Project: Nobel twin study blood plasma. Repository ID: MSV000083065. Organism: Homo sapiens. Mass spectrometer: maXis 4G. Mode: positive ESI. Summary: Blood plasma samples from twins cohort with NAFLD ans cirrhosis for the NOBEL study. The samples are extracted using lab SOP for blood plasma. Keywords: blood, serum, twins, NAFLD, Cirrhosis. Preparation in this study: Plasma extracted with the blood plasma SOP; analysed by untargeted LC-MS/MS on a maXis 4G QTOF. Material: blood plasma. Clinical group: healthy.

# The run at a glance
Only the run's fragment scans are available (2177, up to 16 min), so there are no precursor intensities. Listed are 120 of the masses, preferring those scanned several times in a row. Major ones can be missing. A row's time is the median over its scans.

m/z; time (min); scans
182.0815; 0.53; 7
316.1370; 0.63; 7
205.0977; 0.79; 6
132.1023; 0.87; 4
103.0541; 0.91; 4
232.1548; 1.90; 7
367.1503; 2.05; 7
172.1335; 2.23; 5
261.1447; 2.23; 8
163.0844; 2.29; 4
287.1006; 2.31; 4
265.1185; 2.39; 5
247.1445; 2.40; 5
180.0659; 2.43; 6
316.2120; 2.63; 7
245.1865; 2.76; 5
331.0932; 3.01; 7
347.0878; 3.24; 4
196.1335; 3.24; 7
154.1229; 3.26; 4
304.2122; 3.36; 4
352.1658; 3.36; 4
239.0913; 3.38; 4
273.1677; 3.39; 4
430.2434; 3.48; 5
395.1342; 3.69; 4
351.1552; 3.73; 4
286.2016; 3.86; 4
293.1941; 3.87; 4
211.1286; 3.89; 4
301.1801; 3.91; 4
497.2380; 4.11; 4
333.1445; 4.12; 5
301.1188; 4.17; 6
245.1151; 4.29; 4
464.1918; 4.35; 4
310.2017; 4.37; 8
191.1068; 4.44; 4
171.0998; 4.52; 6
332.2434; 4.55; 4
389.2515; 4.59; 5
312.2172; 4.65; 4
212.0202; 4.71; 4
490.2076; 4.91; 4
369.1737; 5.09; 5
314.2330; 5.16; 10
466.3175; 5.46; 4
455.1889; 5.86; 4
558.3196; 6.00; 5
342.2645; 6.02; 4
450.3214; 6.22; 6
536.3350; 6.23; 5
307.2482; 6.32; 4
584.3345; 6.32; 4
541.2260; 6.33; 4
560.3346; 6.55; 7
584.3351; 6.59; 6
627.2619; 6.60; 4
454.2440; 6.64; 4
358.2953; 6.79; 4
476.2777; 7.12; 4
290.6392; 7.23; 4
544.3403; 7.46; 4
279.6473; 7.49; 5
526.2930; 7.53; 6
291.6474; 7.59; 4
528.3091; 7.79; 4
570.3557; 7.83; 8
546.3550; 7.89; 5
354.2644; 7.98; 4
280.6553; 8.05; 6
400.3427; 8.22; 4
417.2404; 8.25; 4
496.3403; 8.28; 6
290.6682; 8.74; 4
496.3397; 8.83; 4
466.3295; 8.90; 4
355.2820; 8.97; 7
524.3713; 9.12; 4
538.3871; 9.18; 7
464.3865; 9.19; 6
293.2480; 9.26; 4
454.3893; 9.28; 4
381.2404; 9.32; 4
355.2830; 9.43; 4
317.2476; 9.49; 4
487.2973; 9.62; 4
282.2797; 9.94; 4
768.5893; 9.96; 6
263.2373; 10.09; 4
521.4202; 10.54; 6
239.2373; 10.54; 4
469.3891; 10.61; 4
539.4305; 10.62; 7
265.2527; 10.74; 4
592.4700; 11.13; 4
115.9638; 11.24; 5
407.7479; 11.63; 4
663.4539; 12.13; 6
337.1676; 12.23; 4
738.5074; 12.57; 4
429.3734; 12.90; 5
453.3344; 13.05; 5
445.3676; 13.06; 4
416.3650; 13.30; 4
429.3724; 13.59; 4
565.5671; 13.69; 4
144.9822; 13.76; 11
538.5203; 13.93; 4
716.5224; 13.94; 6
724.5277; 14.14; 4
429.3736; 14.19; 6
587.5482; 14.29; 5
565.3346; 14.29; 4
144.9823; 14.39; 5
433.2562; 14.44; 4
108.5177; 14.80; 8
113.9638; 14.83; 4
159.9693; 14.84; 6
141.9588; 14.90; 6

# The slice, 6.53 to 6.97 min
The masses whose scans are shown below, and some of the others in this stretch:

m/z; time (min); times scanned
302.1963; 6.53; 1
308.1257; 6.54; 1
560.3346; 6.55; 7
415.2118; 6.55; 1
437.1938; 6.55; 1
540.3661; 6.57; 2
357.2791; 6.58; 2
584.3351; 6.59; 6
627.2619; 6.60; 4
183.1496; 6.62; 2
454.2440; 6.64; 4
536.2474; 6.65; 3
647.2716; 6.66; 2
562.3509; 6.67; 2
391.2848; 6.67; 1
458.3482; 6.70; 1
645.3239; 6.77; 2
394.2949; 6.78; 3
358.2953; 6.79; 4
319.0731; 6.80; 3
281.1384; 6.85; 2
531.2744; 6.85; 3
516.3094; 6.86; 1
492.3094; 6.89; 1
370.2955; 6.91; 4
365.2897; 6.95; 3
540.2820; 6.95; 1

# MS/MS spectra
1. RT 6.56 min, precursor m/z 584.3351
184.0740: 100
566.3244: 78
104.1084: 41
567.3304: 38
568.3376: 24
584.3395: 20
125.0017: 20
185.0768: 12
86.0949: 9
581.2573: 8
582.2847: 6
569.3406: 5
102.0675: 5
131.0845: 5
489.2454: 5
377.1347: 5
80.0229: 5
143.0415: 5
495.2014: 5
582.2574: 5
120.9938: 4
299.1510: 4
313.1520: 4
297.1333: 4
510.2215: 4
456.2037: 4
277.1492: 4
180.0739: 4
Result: Assigned ions: 566.3244 C30H49NO7P+, 184.0740 C5H15NO4P+. Ion C30H51NO8P+, likely [M+H]+ of C30H50NO8P; structure open. Likely class: Glycerophospholipids.

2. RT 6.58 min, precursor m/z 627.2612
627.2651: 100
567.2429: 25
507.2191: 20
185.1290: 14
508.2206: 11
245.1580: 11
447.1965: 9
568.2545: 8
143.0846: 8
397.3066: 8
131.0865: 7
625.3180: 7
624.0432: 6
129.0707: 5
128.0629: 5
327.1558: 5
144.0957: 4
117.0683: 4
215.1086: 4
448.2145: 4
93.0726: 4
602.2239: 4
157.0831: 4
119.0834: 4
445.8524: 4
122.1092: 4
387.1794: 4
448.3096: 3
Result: Best ion formula, uncertain: C28H44NaO14+. A better scan would help confirm this.

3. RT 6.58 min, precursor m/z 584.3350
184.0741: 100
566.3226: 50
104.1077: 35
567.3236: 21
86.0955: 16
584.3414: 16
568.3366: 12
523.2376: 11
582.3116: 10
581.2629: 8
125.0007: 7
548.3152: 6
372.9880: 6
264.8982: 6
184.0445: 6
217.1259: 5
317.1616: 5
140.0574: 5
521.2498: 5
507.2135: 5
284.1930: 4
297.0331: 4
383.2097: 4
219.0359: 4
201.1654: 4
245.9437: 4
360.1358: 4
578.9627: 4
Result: Best ion formula, uncertain: C30H51NO8P+. Likely class: Glycerophospholipids. A better scan would help confirm this.

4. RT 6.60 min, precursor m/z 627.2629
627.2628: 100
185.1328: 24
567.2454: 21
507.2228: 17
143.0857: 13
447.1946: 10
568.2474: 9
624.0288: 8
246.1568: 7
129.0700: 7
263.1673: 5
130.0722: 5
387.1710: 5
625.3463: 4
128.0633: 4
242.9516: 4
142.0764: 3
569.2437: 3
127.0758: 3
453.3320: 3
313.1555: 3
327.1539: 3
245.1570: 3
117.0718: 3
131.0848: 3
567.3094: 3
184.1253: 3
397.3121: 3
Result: Fragments: 567.2454 C28H39O12+, 507.2228 C26H35O10+, 185.1328 C14H17+, 143.0857 C11H11+. Best ion formula, uncertain: C28H44NaO14+.

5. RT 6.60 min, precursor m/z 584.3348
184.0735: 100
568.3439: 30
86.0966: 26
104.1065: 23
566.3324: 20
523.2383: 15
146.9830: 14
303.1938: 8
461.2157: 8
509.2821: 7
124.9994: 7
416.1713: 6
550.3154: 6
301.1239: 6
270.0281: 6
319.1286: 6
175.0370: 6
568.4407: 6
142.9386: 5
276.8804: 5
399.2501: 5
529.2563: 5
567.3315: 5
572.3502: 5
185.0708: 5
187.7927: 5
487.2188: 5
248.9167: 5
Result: Best ion formula, uncertain: C30H51NO8P+. Likely class: Glycerophospholipids.

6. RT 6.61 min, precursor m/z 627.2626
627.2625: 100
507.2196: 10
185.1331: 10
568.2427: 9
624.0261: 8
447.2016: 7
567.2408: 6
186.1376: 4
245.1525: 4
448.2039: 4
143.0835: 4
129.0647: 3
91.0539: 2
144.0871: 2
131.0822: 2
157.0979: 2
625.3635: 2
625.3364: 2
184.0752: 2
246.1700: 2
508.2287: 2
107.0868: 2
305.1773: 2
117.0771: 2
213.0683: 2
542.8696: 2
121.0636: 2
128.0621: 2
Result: Best ion formula, uncertain: C28H44NaO14+. A better scan would help confirm this.

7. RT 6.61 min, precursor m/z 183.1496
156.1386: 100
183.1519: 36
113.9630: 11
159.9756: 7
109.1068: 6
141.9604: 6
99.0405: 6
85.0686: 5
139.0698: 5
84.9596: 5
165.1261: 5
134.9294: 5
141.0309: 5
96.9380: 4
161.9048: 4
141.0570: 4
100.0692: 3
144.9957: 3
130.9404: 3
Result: Ion C10H19N2O+, likely [M+H]+ of C10H18N2O; structure open. A better scan would help confirm this.

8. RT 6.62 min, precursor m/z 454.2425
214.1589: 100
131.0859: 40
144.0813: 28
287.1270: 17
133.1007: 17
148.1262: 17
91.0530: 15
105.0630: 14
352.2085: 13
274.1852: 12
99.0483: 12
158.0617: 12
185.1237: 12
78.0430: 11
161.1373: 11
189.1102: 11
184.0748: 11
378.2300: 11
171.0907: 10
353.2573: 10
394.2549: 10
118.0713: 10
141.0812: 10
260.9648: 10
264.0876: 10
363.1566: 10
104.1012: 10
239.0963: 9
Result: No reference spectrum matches. No confident formula. Fragments with one fitting formula: 144.0813 C10H10N+, 133.1007 C10H13+, 131.0859 C10H11+.

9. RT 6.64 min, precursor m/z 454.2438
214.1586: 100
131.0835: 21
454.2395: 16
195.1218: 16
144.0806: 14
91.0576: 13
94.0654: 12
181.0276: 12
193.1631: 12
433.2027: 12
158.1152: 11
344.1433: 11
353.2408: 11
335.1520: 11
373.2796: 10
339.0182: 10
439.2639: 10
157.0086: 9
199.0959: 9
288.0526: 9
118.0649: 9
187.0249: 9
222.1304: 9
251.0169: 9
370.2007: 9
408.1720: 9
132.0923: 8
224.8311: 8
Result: Best ion formula, uncertain: C23H36NO8+.

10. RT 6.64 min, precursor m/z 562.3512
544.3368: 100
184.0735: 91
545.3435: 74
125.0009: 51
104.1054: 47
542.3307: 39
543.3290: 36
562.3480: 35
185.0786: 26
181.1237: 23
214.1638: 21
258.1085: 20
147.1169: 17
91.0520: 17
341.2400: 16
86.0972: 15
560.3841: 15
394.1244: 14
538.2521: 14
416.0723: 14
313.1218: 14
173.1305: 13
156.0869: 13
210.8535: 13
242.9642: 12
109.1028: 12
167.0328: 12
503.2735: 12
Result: Ion formula C28H53NO8P+; adduct and structure open.

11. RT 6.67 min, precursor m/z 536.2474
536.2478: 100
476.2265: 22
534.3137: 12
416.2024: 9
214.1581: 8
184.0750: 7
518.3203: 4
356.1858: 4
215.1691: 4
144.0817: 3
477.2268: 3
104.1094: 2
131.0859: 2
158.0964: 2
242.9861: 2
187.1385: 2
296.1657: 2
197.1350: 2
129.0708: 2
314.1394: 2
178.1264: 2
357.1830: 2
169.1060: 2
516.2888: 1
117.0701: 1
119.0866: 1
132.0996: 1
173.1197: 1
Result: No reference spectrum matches. No confident formula. Losses from the precursor: C2H4O2 to 476.2265. Fragments with one fitting formula: 158.0964 C11H12N+, 131.0859 C10H11+, 117.0701 C9H9+.

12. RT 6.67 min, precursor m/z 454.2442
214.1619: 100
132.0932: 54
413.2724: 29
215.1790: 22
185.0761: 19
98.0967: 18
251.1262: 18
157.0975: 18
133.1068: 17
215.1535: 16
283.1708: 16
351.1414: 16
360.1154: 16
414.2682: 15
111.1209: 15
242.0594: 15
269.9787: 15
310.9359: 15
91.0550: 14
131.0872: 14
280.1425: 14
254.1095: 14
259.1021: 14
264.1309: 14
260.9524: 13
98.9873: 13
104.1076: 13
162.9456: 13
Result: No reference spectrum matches. No confident formula. Fragments with one fitting formula: 157.0975 C7H13N2O2+, 98.0967 C6H12N+.

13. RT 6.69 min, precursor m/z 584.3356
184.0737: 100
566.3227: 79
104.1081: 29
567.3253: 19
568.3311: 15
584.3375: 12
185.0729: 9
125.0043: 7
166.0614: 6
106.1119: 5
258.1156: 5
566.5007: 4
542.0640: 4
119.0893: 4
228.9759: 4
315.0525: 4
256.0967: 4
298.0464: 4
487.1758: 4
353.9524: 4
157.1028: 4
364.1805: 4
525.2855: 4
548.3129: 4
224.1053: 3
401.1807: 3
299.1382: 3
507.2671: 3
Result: Ion C30H51NO8P+, likely [M+H]+ of C30H50NO8P; structure open. Likely class: Glycerophospholipids.

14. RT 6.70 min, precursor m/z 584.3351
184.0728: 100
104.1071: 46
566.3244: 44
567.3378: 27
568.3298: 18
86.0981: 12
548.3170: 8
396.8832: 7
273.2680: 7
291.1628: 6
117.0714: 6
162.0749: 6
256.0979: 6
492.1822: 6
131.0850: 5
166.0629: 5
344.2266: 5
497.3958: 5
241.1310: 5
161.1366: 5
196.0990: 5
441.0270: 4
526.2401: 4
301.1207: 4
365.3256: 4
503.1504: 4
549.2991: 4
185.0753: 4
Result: Tentatively the lipid PC 22:5 (C30H50NO8P, [M+H]+). A better scan would help confirm this.

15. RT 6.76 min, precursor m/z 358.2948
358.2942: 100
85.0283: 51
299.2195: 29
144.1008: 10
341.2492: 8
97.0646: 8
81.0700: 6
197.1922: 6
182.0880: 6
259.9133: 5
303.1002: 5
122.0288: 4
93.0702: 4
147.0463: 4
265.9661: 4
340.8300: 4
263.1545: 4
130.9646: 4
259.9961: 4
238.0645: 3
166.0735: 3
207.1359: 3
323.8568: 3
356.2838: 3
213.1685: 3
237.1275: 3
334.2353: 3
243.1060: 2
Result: Best ion formula, uncertain: C20H40NO4+. A better scan would help confirm this.

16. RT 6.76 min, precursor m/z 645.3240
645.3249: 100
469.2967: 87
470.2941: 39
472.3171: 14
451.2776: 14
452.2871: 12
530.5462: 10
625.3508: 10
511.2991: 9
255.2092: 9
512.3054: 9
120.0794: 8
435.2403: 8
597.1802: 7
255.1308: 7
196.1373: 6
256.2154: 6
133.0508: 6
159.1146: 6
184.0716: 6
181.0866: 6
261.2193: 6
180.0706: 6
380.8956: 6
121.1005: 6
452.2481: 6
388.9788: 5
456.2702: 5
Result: Ion formula C33H50NaO11+; adduct and structure open. A better scan would help confirm this.

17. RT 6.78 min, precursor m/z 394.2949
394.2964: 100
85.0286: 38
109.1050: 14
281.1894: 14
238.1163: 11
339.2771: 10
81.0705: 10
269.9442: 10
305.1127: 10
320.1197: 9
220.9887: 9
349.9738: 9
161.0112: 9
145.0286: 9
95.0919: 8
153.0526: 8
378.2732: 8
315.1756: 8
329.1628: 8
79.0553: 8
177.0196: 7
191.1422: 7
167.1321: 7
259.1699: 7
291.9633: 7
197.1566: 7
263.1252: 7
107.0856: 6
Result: Assigned product ions: 281.1894 C20H25O+, 145.0286 C9H5O2+, 85.0286 C4H5O2+, 81.0705 C6H9+. Best ion formula, uncertain: C23H40NO4+.

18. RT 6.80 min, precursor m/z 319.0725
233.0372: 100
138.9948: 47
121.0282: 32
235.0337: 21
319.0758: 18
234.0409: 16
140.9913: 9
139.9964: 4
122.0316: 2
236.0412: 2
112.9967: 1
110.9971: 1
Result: Assigned ions: 233.0372 C13H10ClO2+, 138.9948 C7H4ClO+. Level 2: Fenofibric acid | C17H15ClO4 | [M+H]+ | c1cc(C(=O)c2ccc(OC(C)(C)C(=O)O)cc2)ccc1Cl A positional isomer or stereoisomer could give the same spectrum. Class: Benzenoids > Benzene and substituted derivatives.

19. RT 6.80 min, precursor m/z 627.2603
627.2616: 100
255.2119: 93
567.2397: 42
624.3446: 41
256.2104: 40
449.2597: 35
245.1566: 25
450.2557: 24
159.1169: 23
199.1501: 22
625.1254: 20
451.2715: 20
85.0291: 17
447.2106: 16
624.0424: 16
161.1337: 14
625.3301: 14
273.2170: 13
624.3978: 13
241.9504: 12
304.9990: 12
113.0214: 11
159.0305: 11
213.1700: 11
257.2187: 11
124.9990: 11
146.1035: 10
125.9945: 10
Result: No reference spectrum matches. No confident formula. Losses from the precursor: C2H4O2 to 567.2397. Fragments with one fitting formula: 159.1169 C12H15+.

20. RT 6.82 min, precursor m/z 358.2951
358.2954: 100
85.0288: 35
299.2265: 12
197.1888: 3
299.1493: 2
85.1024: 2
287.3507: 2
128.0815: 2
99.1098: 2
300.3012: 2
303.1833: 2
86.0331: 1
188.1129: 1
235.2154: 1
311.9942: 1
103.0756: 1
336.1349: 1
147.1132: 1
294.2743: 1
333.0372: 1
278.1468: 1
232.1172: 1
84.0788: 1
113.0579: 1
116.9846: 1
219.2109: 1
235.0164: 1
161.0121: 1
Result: Best ion formula, uncertain: C20H40NO4+. Likely class: Fatty Acyls.

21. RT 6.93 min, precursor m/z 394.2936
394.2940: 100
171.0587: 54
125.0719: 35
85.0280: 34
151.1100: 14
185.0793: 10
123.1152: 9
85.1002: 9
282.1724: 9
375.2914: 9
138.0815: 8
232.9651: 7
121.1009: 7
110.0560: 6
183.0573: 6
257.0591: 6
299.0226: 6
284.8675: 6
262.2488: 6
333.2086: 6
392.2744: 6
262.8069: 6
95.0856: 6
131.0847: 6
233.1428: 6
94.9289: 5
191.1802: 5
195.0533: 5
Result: Best ion formula, uncertain: C21H41NNaO4+. This ion alone may not settle the call.

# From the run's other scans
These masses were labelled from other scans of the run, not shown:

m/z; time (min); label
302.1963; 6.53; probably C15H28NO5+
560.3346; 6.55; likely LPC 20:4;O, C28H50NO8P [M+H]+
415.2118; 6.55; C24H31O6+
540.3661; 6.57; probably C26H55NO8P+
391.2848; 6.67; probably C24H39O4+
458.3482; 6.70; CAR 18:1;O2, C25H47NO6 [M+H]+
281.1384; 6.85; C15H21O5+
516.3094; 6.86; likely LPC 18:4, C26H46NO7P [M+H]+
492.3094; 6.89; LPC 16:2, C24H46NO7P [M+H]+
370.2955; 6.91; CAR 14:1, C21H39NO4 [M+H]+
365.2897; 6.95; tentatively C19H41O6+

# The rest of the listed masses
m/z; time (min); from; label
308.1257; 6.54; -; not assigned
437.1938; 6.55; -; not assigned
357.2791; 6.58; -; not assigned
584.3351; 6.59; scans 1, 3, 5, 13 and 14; tentatively PC 22:5, C30H50NO8P [M+H]+
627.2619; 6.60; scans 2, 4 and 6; tentatively C28H44NaO14+
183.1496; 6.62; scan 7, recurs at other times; probably C10H18N2O [M+H]+ (perhaps background, or a peak's tail)
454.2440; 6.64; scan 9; tentatively C23H36NO8+
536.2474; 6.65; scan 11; not assigned
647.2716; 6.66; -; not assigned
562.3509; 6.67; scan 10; probably C28H53NO8P+
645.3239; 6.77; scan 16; probably C33H50NaO11+
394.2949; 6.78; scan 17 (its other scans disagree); tentatively C23H40NO4+
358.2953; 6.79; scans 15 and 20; tentatively C20H40NO4+
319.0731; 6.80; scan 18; putatively Fenofibric acid, C17H15ClO4 [M+H]+
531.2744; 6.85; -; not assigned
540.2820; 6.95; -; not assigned